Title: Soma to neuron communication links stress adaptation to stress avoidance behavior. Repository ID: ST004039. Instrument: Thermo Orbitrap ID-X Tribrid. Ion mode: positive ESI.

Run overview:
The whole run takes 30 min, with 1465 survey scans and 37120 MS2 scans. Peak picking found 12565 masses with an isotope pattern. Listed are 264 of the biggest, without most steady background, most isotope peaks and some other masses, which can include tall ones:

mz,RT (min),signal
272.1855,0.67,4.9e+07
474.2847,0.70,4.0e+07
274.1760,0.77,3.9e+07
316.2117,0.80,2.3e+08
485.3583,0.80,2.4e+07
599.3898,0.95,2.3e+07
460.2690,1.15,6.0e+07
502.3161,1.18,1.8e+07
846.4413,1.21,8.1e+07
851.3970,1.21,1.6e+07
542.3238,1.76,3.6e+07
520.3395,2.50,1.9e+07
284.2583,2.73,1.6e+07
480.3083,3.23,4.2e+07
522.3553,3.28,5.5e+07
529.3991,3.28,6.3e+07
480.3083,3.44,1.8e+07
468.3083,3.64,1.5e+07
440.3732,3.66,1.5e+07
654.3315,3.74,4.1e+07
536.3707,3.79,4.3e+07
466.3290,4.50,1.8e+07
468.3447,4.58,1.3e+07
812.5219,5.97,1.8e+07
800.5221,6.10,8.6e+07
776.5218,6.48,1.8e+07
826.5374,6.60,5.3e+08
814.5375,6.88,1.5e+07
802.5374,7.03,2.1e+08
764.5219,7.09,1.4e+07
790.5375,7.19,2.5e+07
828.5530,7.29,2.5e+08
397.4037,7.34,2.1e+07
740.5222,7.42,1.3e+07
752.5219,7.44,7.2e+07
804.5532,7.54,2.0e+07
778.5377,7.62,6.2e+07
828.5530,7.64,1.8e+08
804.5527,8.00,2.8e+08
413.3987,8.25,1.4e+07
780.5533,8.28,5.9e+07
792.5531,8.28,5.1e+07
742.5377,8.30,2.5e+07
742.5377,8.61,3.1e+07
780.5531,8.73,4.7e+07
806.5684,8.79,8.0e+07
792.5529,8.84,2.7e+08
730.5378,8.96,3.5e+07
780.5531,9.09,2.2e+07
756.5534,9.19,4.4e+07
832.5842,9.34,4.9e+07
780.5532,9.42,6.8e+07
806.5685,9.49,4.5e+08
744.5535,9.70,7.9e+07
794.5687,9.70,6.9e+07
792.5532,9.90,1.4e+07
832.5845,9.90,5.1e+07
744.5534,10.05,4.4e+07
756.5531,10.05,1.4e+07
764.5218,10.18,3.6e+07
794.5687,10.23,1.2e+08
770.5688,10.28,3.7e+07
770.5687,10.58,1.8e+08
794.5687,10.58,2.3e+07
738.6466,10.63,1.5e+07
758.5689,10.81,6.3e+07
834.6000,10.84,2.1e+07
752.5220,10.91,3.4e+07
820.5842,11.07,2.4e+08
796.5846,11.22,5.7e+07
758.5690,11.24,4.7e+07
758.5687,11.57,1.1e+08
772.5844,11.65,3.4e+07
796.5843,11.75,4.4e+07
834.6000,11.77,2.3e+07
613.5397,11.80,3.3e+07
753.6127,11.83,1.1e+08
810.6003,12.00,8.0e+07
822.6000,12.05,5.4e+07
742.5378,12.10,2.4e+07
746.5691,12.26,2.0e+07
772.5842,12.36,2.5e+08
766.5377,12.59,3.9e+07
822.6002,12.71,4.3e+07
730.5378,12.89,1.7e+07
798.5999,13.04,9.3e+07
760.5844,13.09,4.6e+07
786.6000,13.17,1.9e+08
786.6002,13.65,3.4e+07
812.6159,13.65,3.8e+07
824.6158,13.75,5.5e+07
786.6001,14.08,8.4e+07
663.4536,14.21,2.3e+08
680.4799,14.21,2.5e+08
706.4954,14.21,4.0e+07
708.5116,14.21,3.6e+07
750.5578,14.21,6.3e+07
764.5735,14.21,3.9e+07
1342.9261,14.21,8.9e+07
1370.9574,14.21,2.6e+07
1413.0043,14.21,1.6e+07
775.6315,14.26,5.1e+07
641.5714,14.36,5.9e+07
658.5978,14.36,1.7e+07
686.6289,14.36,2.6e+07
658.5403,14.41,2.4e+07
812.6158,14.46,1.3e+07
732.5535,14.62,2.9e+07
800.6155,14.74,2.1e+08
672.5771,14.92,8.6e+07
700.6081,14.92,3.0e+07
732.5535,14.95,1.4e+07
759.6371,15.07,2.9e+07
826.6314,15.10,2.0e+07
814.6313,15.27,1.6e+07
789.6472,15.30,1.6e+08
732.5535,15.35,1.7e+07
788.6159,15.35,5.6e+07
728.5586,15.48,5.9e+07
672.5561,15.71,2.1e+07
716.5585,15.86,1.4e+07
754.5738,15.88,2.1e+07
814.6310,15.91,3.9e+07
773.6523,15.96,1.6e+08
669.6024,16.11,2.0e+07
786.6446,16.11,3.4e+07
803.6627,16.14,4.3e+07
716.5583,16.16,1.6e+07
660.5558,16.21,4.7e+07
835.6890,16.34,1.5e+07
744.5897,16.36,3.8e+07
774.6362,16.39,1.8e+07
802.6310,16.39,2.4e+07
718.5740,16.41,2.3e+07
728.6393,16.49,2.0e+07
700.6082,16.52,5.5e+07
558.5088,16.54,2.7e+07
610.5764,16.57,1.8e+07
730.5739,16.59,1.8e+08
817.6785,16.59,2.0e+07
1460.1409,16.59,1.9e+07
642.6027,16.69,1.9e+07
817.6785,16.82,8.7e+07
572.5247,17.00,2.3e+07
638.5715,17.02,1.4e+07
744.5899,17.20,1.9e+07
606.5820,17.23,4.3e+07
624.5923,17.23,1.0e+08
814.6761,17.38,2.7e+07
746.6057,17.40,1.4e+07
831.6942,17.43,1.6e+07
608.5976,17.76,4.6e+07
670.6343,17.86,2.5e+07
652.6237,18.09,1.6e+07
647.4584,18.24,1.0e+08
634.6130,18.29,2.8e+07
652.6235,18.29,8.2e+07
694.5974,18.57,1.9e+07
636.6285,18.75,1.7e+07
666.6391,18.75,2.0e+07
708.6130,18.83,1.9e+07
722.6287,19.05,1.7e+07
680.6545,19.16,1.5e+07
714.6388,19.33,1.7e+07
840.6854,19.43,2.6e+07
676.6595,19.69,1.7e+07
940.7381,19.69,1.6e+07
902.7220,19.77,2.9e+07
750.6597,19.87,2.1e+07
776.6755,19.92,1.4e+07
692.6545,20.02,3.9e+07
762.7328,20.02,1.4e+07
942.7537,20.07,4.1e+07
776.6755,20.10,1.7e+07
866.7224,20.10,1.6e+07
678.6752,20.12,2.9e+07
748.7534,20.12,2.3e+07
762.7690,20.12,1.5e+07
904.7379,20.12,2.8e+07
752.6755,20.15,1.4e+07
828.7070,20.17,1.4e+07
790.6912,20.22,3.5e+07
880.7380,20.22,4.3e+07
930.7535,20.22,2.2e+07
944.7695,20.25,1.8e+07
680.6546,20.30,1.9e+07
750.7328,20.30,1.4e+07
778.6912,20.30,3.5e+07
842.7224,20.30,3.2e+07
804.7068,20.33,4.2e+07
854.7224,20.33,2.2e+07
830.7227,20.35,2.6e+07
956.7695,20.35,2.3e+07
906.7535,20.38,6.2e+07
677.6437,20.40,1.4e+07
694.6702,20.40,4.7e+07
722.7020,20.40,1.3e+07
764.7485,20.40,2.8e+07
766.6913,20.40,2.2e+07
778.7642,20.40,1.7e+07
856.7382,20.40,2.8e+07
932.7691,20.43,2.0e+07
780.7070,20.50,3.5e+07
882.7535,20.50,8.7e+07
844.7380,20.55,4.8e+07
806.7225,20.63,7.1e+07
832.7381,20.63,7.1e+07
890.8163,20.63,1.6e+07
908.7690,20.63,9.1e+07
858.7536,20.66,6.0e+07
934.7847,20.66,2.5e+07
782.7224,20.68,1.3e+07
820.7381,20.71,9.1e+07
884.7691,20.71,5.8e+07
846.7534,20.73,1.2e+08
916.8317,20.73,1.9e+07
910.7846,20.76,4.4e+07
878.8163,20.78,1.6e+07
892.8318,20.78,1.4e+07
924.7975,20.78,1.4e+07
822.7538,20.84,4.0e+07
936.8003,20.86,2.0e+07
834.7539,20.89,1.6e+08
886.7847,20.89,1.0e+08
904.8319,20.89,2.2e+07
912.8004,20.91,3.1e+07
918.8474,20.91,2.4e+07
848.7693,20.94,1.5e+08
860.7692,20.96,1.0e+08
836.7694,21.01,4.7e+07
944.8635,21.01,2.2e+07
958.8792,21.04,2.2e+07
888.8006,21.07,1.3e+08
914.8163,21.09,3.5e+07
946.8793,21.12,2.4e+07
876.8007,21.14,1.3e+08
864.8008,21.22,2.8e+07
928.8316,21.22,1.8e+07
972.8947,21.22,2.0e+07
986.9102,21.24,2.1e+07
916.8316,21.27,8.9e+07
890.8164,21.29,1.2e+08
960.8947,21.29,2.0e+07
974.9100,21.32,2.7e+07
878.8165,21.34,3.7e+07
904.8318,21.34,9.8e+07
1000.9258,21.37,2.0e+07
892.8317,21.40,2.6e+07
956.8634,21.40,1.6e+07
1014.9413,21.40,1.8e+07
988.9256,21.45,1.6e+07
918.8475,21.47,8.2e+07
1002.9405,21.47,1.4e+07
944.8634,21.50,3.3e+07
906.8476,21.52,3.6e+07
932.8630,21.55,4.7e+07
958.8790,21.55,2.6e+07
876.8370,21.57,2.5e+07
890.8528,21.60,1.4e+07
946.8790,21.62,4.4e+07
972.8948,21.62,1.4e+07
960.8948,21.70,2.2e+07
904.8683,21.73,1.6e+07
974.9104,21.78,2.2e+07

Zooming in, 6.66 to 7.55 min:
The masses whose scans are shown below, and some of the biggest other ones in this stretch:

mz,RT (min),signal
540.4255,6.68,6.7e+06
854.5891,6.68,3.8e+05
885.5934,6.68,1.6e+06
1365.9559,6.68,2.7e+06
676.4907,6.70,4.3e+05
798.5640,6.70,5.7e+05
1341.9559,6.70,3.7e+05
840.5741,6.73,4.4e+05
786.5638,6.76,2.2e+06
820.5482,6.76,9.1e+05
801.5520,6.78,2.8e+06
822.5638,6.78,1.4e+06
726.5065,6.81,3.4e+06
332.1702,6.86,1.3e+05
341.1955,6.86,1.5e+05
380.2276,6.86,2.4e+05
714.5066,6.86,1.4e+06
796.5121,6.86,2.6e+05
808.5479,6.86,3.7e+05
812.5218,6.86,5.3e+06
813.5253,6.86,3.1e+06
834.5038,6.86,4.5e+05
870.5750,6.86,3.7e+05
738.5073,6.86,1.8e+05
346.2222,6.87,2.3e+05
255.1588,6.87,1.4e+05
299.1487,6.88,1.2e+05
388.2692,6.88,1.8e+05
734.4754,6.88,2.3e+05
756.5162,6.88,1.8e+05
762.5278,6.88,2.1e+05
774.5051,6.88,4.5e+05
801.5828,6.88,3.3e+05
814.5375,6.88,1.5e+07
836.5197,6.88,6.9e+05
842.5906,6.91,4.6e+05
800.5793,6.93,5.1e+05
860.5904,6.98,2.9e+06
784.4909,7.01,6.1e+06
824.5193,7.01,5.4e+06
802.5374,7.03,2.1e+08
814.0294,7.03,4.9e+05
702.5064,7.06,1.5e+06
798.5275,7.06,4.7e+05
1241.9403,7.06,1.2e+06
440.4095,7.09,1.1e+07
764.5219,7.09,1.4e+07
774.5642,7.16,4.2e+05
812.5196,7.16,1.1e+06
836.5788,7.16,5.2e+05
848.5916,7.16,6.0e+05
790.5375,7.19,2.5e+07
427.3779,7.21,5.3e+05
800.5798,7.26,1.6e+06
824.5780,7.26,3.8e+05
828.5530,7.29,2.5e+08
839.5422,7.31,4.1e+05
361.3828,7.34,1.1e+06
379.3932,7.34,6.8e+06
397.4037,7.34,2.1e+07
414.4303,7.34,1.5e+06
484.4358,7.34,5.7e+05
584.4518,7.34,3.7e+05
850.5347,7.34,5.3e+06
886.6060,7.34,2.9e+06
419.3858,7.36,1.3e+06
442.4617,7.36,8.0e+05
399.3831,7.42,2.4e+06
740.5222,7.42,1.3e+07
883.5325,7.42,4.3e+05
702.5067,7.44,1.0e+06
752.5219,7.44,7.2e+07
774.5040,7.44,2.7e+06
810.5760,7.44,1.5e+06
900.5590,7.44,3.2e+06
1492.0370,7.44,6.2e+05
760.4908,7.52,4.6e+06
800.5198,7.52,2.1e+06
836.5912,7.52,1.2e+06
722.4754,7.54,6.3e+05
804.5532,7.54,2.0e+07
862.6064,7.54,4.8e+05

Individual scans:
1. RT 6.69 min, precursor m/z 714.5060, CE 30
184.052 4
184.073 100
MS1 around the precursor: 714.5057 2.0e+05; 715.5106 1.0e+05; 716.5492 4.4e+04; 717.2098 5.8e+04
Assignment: Ion formula probably C39H73NO8P+. Estimated probability 0.73. Class: Glycerophospholipids.
Peak formulas, by exact mass: 184.073 C5H15NO4P+

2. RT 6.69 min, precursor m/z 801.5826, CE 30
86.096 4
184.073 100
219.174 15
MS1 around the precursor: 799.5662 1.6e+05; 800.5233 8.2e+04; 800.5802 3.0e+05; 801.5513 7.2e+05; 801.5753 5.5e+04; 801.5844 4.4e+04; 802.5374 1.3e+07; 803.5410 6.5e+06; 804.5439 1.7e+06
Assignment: Probably PC 36:3;O, C44H82NO9P, as [M+H]+. What was isolated is the M+1 isotope of that ion. Estimated probability 0.77. The spectrum may be mixed.

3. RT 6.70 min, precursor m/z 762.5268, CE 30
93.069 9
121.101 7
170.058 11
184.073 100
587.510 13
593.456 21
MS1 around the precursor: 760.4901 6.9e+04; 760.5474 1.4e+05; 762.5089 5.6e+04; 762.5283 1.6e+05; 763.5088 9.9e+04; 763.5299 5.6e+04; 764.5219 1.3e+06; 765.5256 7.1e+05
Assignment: Probably PS 34:1, C40H76NO10P, as [M+H]+. Estimated probability 0.76.
Peak formulas, by exact mass: 593.456 C39H61O4+; 184.073 C5H15NO4P+; 170.058 C4H13NO4P+; 121.101 C9H13+; 93.069 C7H9+

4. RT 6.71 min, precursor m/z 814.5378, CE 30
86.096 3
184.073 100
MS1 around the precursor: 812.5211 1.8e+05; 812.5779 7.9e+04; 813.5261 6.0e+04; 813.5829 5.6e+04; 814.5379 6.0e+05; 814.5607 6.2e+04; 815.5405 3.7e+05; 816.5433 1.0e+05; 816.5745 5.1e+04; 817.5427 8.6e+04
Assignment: Ion formula probably C47H77NO8P+. Estimated probability 0.67.
Peak formulas, by exact mass: 184.073 C5H15NO4P+

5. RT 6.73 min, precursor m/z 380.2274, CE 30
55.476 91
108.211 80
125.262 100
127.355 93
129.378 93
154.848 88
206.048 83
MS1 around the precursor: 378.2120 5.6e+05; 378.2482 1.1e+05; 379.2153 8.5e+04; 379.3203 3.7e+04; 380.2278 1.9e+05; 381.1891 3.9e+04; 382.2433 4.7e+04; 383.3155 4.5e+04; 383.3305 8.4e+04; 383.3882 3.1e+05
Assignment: Ion formula probably C17H34NO8+. This ion alone may not settle the call. Some main peaks are unassigned, so the spectrum may be mixed.

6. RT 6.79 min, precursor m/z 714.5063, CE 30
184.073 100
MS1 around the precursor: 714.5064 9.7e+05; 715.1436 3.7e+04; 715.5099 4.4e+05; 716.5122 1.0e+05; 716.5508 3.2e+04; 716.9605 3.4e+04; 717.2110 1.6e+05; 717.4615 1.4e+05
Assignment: C39H73NO8P+; most likely C39H72NO8P as [M+H]+. No structure assigned. Estimated probability 0.88.
Peak formulas, by exact mass: 184.073 C5H15NO4P+

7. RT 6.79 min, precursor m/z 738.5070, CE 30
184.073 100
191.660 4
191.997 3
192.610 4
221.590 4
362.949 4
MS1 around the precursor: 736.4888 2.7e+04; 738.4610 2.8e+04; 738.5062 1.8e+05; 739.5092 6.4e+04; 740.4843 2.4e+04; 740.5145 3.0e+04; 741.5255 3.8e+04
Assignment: Ion formula probably C41H73NO8P+.
Peak formulas, by exact mass: 184.073 C5H15NO4P+

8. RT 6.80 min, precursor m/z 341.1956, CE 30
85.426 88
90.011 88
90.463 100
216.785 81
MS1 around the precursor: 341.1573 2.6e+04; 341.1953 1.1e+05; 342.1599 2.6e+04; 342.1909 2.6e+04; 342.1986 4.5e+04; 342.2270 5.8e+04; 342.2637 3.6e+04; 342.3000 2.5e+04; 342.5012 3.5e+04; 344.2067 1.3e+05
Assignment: Ion formula probably C18H29O6+. This ion alone may not settle the call. Some main peaks are unassigned, so the spectrum may be mixed.

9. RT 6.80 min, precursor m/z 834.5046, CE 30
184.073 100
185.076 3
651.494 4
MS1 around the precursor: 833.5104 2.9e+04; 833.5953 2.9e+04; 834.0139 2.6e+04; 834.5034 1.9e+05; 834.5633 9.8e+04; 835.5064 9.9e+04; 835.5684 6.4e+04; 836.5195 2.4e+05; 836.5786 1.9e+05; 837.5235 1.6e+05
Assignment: Probably PC 36:5;O, C44H78NO9P, as [M+K]+. This ion alone may not settle the call. Estimated probability 0.72.

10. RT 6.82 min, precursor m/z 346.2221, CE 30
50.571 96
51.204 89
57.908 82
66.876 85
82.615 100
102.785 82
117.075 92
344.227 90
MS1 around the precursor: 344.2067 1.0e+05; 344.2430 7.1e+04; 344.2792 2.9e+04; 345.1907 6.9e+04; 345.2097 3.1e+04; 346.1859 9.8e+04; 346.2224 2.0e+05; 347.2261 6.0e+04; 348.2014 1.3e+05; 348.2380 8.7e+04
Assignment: Ion formula probably C17H32NO6+. A better scan would help confirm this. Some main peaks are unassigned, so the spectrum may be mixed.

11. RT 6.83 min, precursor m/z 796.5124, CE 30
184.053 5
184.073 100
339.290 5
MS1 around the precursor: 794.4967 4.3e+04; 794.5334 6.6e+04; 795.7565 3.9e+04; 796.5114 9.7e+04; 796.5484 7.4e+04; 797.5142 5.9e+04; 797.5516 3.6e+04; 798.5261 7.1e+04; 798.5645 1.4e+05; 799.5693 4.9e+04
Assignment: Probably PS 37:5, C43H74NO10P, as [M+H]+. Estimated probability 0.82. The spectrum may be mixed.
Peak formulas, by exact mass: 339.290 C21H39O3+; 184.073 C5H15NO4P+

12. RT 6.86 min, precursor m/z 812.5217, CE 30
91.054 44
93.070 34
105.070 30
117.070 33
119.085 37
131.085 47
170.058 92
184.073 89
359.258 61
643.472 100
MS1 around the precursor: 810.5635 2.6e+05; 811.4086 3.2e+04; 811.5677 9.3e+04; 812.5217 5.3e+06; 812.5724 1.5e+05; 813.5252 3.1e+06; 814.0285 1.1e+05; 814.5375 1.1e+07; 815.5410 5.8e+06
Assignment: The ion is C47H75NO8P+. Estimated probability 1.00. Class: Glycerophospholipids.
Peak formulas, by exact mass: 643.472 C43H63O4+; 359.258 C23H35O3+; 184.073 C5H15NO4P+; 170.058 C4H13NO4P+; 131.085 C10H11+; 119.085 C9H11+; 117.070 C9H9+; 105.070 C8H9+; 93.070 C7H9+; 91.054 C7H7+

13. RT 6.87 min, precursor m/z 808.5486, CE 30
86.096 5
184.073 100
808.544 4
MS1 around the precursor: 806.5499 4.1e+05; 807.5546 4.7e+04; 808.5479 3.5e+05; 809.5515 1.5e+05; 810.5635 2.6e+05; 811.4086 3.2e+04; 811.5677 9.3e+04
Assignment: Ion formula probably C43H80NNaO9P+. This ion alone may not settle the call. Estimated probability 0.88.
Peak formulas, by exact mass: 808.544 C43H80NNaO9P+ (precursor); 86.096 C5H12N+

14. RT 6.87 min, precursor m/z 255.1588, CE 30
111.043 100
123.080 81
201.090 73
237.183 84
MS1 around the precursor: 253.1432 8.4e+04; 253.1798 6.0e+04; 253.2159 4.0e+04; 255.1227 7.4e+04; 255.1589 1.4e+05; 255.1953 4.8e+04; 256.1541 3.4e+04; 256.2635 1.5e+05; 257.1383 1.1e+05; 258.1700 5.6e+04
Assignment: The ion is C14H23O4+. A better scan would help confirm this. Estimated probability 0.93.
Peak formulas, by exact mass: 123.080 C8H11O+; 111.043 C6H7O2+

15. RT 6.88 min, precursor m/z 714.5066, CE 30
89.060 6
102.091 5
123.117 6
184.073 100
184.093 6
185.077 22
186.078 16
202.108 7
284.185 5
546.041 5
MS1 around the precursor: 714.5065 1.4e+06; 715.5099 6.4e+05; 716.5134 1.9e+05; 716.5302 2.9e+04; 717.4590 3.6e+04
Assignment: Ion formula probably C39H73NO8P+. Estimated probability 0.66.
Peak formulas, by exact mass: 284.185 C15H26NO4+; 202.108 C9H16NO4+; 184.073 C5H15NO4P+; 123.117 C9H15+; 102.091 C5H12NO+

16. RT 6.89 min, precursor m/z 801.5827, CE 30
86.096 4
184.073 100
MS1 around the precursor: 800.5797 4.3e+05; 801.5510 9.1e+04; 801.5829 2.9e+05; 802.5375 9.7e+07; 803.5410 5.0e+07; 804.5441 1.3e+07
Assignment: A weak lead: PC 36:3;O, C44H82NO9P, [M+H]+. What was isolated is the M+1 isotope of that ion. Estimated probability 0.67.

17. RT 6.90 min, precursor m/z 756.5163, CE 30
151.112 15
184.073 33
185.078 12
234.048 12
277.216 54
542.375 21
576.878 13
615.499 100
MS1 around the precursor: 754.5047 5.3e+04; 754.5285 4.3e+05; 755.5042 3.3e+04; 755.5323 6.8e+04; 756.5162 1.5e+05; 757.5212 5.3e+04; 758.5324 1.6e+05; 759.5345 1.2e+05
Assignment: The ion is C41H75NO9P+. Estimated probability 0.97.
Peak formulas, by exact mass: 615.499 C39H67O5+; 277.216 C18H29O2+; 184.073 C5H15NO4P+; 151.112 C10H15O+

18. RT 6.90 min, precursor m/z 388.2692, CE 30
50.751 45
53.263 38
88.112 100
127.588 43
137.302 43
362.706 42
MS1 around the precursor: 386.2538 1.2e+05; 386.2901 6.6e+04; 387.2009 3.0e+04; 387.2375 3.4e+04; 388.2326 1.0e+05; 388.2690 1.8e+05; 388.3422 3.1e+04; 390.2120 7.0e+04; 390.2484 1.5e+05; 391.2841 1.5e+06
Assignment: Ion formula probably C20H38NO6+. A better scan would help confirm this. Some main peaks are unassigned, so the spectrum may be mixed.

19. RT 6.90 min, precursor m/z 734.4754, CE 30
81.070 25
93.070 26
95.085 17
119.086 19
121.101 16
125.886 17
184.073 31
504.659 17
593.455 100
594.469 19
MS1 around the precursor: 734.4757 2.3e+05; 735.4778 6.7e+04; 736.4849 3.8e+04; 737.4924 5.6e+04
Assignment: The ion is C41H69NO8P+. Estimated probability 0.97.
Peak formulas, by exact mass: 593.455 C39H61O4+; 184.073 C5H15NO4P+; 121.101 C9H13+; 119.086 C9H11+; 95.085 C7H11+; 93.070 C7H9+; 81.070 C6H9+

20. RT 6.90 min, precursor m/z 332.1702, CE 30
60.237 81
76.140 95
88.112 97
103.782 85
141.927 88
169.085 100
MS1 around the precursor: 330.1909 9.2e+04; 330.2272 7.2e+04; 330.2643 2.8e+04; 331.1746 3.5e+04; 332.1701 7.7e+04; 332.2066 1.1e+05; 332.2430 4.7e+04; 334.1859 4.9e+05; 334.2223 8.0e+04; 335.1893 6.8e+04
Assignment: Ion formula probably C15H26NO7+. Some main peaks are unassigned, so the spectrum may be mixed. The spectrum may be mixed.

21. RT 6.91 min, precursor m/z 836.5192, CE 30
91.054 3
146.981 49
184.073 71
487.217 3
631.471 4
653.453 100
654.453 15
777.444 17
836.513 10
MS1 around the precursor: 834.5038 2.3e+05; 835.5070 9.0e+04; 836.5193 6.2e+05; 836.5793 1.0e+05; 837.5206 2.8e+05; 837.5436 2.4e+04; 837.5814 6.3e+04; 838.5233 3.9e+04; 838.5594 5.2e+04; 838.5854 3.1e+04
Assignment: A weak lead: PC 36:4;O, C44H80NO9P, [M+K]+. This ion alone may not settle the call. Estimated probability 0.59.
Peak formulas, by exact mass: 836.513 C44H80KNO9P+ (precursor); 777.444 C41H71KO9P+ loss of C3H9N

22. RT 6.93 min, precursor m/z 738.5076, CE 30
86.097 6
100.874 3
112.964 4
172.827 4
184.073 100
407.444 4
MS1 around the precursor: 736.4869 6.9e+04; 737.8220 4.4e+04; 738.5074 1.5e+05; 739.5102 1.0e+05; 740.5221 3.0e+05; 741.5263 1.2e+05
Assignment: The ion is C41H73NO8P+. Estimated probability 0.90. Class: Glycerophospholipids. A better scan would help confirm this.
Peak formulas, by exact mass: 184.073 C5H15NO4P+; 86.097 C5H12N+

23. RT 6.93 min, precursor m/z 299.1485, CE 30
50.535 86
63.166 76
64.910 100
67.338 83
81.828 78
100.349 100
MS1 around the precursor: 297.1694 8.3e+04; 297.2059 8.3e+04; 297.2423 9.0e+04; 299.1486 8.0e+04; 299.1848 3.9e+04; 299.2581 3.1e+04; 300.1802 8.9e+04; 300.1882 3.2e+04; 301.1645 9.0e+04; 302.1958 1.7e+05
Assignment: Ion formula probably C15H23O6+. This ion alone may not settle the call. Some main peaks are unassigned, so the spectrum may be mixed.

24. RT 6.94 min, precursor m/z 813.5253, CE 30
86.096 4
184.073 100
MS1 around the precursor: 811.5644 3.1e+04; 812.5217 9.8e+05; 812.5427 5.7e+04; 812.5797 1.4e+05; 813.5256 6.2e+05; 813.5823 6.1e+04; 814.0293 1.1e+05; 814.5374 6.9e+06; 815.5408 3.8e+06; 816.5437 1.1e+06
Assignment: The ion is C45H76NNaO8P+. What was isolated is the M+1 isotope of that ion. Estimated probability 0.95.

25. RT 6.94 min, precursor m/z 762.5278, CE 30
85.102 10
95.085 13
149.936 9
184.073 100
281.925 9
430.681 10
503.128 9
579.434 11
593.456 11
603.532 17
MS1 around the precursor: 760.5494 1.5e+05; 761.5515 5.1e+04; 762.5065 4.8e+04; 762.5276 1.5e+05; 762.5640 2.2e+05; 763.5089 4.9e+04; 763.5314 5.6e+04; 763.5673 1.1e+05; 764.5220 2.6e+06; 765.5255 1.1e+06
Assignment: C40H77NO10P+; most likely C40H76NO10P as [M+H]+. No structure assigned. Estimated probability 0.94.
Peak formulas, by exact mass: 603.532 C39H71O4+; 593.456 C39H61O4+; 184.073 C5H15NO4P+; 95.085 C7H11+; 85.102 C6H13+

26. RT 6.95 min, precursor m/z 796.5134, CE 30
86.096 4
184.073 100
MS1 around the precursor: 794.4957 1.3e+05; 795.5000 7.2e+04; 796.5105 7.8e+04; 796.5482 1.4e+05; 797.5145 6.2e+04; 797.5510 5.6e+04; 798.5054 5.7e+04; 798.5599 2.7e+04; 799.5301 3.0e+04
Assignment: A weak lead: PS 37:5, C43H74NO10P, [M+H]+. A better scan would help confirm this. Estimated probability 0.64. The spectrum may be mixed.
Peak formulas, by exact mass: 184.073 C5H15NO4P+

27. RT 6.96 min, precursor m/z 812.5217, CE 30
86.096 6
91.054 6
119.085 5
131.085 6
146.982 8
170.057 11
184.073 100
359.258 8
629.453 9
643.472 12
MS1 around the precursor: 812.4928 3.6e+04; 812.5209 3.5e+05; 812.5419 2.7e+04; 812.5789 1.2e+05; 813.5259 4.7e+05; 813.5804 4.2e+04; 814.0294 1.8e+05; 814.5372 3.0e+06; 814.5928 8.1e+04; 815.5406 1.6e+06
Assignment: Small ions: 131.085 C10H11+, 119.085 C9H11+, 91.054 C7H7+, 86.096 C5H12N+.

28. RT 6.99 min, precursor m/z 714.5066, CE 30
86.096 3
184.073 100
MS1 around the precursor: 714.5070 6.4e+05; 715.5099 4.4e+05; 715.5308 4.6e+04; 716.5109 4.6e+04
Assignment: C39H73NO8P+; most likely C39H72NO8P as [M+H]+. No structure assigned. Estimated probability 0.88.
Peak formulas, by exact mass: 184.073 C5H15NO4P+

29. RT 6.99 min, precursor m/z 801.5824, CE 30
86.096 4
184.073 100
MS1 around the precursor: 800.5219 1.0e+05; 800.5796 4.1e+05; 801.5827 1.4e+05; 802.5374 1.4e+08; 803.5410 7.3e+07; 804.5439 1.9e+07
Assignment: A weak lead: PC 36:3;O, C44H82NO9P, [M+H]+. What was isolated is the M+1 isotope of that ion. Estimated probability 0.66. The spectrum may be mixed.

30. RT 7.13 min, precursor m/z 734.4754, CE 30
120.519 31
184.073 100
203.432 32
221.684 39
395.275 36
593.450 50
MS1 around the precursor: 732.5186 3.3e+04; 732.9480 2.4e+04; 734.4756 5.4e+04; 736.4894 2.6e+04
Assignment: Ion formula probably C41H69NO8P+.

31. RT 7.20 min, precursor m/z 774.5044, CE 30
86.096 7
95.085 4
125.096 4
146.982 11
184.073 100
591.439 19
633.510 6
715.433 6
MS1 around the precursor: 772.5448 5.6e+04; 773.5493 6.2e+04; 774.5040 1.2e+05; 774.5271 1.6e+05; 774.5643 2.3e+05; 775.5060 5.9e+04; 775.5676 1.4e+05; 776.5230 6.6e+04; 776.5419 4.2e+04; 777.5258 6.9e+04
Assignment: The ion is C42H74NNaO8P+. Estimated probability 0.96. Class: Glycerophospholipids.
Peak formulas, by exact mass: 591.439 C39H59O4+; 146.982 C2H5NaO4P+; 86.096 C5H12N+

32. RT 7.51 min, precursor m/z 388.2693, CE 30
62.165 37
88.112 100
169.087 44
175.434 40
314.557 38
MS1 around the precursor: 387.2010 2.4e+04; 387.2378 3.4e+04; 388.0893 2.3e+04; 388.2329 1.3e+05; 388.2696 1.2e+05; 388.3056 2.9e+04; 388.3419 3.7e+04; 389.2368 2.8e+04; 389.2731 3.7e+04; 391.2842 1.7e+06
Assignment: Ion formula probably C20H38NO6+. A better scan would help confirm this. The spectrum may be mixed.

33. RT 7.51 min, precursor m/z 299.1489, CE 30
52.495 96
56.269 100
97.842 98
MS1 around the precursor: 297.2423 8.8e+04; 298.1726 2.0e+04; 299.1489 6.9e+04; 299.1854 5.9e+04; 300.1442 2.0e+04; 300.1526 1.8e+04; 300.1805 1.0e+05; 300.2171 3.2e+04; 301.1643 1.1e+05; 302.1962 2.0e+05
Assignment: Ion formula probably C15H23O6+. This ion alone may not settle the call. Some main peaks are unassigned, so the spectrum may be mixed.

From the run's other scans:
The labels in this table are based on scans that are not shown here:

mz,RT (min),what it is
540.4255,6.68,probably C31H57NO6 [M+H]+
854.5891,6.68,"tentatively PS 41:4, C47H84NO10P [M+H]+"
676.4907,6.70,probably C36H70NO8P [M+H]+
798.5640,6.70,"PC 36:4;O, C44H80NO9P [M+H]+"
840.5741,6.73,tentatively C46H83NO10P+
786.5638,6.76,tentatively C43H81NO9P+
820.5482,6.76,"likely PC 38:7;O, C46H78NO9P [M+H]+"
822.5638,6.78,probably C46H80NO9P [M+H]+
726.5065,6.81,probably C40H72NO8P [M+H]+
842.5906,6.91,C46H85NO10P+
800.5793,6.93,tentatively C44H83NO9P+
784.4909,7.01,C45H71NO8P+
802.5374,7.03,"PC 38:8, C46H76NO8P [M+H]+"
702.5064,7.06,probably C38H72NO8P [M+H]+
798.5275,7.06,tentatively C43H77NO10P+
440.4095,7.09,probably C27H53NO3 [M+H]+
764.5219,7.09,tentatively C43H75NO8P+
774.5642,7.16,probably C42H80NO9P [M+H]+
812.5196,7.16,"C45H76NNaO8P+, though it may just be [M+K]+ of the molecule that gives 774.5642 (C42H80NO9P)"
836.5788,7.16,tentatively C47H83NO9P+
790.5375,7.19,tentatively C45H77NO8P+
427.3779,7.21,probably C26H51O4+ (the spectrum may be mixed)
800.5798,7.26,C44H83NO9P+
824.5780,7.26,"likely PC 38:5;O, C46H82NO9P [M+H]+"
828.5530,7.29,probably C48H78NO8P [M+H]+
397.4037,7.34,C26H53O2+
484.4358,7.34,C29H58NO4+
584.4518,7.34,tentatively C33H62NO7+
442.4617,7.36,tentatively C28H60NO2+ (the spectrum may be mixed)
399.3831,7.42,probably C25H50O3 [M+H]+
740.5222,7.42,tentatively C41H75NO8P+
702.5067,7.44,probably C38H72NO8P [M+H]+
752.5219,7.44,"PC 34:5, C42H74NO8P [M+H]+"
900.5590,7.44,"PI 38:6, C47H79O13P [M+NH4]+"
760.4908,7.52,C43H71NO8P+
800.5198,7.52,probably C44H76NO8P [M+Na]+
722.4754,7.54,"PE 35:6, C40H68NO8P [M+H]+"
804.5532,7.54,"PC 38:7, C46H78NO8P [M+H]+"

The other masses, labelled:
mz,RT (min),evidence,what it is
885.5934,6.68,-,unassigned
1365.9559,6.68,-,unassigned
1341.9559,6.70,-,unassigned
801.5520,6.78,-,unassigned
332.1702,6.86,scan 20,tentatively C15H26NO7+ (the spectrum may be mixed)
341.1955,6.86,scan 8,tentatively C18H29O6+ (the spectrum may be mixed)
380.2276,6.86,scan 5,tentatively C17H34NO8+ (the spectrum may be mixed)
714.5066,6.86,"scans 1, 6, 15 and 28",probably C39H72NO8P [M+H]+
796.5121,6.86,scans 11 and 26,"likely PS 37:5, C43H74NO10P [M+H]+ (the spectrum may be mixed)"
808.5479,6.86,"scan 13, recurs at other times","tentatively C43H80NNaO9P+ (perhaps background, or a peak's tail)"
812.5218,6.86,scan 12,C47H75NO8P+
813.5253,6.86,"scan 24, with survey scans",probably an isotope peak of 812.5218
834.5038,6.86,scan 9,"likely PC 36:5;O, C44H78NO9P [M+K]+"
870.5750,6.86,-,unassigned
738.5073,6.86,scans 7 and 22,tentatively C41H73NO8P+
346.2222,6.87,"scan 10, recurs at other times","tentatively C17H32NO6+ (the spectrum may be mixed) (perhaps background, or a peak's tail)"
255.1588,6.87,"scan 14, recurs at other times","probably C14H23O4+ (perhaps background, or a peak's tail)"
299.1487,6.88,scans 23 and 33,tentatively C15H23O6+ (the spectrum may be mixed)
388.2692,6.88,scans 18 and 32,tentatively C20H38NO6+ (the spectrum may be mixed)
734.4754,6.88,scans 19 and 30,C41H69NO8P+
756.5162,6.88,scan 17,C41H75NO9P+
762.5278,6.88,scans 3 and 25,"likely PS 34:1, C40H76NO10P [M+H]+"
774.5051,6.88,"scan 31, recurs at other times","C42H74NNaO8P+ (perhaps background, or a peak's tail)"
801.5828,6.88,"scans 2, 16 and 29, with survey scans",probably an isotope peak of 800.5793
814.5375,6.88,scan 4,tentatively C47H77NO8P+
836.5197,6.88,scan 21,"tentatively PC 36:4;O, C44H80NO9P [M+K]+"
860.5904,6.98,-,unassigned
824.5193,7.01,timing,probably [M+Na]+ of the molecule that gives 802.5374 (PC 38:8)
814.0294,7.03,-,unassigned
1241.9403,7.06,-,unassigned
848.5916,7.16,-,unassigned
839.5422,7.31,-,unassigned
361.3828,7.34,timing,probably [M+H-2H2O]+ of the molecule that gives 397.4037 (C26H52O2)
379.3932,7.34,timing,probably [M+H-H2O]+ of the molecule that gives 397.4037 (C26H52O2)
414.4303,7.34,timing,probably [M+NH4]+ of the molecule that gives 397.4037 (C26H52O2)
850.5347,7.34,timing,probably [M+Na]+ of the molecule that gives 828.5530 (C48H78NO8P)
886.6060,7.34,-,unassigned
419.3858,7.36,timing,probably [M+Na]+ of the molecule that gives 397.4037 (C26H52O2)
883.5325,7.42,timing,probably [M+H]+ of the molecule that gives 900.5590 (PI 38:6)
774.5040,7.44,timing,probably [M+Na]+ of the molecule that gives 752.5219 (PC 34:5)
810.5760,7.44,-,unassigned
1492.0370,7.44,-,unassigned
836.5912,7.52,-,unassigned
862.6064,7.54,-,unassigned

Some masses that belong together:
- At 7.03 min, 2 masses probably come from one molecule, PC 38:8 (C46H76NO8P): 802.5374 [M+H]+ and 824.5193 [M+Na]+.
- At 7.29 min, 2 masses probably come from one molecule, C48H78NO8P: 828.5530 [M+H]+ and 850.5347 [M+Na]+.
- At 7.34 min, 5 masses probably come from one molecule, C26H52O2: 397.4037 [M+H]+, 419.3858 [M+Na]+, 414.4303 [M+NH4]+, 379.3932 [M+H-H2O]+ and 361.3828 [M+H-2H2O]+.
- At 7.44 min, 2 masses probably come from one molecule, PC 34:5 (C42H74NO8P): 752.5219 [M+H]+ and 774.5040 [M+Na]+.
- At 7.44 min, 2 masses probably come from one molecule, PI 38:6 (C47H79O13P): 900.5590 [M+NH4]+ and 883.5325 [M+H]+.